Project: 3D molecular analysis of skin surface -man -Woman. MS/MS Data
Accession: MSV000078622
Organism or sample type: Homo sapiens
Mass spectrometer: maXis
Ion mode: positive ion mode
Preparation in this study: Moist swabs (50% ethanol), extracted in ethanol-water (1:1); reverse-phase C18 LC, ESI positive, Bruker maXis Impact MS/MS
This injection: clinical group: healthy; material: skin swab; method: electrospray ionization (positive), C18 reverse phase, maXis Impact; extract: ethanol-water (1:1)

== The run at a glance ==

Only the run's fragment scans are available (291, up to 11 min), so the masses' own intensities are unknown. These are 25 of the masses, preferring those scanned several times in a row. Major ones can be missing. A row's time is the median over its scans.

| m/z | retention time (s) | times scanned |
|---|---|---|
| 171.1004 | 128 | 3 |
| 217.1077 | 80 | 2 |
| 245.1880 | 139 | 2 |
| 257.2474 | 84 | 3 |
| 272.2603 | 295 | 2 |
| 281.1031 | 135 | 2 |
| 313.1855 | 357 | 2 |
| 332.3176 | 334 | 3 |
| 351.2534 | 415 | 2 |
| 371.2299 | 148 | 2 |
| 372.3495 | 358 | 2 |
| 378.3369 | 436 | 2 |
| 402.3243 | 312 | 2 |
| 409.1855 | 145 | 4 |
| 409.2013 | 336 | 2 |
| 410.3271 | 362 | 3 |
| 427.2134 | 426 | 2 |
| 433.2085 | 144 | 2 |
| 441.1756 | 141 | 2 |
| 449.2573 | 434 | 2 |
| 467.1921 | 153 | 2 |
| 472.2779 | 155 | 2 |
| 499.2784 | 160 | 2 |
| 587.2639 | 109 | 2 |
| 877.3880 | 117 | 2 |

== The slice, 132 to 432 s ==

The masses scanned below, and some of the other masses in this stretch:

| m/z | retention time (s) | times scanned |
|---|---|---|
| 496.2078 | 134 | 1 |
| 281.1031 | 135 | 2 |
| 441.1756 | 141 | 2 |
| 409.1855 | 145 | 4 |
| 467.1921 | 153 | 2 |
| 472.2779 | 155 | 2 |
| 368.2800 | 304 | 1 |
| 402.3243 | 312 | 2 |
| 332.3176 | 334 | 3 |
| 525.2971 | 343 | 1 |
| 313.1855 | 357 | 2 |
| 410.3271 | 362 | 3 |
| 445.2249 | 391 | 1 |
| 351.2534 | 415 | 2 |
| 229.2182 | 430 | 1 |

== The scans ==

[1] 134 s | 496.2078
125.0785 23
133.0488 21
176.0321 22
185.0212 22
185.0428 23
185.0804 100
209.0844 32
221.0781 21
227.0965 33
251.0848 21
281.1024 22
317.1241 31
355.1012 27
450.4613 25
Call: Best ion formula, uncertain: C20H34NO13+. This scan alone may not settle the call.
Peak formulas, by exact mass:
133.0488: C5H9O4+
185.0428: C8H9O5+
185.0804: C9H13O4+
317.1241: C14H21O8+

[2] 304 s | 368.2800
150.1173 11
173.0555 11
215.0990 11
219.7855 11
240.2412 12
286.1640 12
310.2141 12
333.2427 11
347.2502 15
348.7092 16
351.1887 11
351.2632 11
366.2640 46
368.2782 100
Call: Best ion formula, uncertain: C21H38NO4+.

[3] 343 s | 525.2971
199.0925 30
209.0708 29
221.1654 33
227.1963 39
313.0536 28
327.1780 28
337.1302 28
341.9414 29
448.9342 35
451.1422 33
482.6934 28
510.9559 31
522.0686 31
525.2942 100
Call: Best ion formula, uncertain: C26H47NaO7P+. This ion alone may not settle the call. Much of the strong signal is not assigned to this ion.

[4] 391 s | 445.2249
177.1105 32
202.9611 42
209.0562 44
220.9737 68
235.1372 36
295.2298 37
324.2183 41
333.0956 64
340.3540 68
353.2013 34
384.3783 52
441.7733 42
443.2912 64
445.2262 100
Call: [M+Na]+ of C20H38O7S; best candidate, uncertain: Docusate, CCCCC(CC)COC(=O)CC(C(=O)OCC(CC)CCCC)S(=O)(=O)O.

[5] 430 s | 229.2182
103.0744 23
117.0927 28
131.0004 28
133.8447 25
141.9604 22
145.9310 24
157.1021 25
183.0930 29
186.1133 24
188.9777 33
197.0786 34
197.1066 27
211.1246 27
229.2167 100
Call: Best ion formula, uncertain: C14H29O2+. This scan alone may not settle the call. Much of the strong signal is not assigned to this ion.

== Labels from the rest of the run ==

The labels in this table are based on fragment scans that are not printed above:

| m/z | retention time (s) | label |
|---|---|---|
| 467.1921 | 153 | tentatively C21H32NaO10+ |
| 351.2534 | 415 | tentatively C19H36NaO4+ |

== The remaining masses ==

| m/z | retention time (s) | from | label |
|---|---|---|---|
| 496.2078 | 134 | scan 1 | tentatively C20H34NO13+ |
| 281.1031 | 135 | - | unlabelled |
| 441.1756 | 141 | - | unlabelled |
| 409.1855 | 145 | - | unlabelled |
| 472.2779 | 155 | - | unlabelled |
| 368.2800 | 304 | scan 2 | tentatively C21H38NO4+ |
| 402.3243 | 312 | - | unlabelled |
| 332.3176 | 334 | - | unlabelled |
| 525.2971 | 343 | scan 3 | tentatively C26H47NaO7P+ (the spectrum may be mixed) |
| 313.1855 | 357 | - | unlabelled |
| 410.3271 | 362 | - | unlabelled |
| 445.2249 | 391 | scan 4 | tentatively Docusate, C20H38O7S [M+Na]+, usually a lab contaminant |
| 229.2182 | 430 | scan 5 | tentatively C14H29O2+ (the spectrum may be mixed) |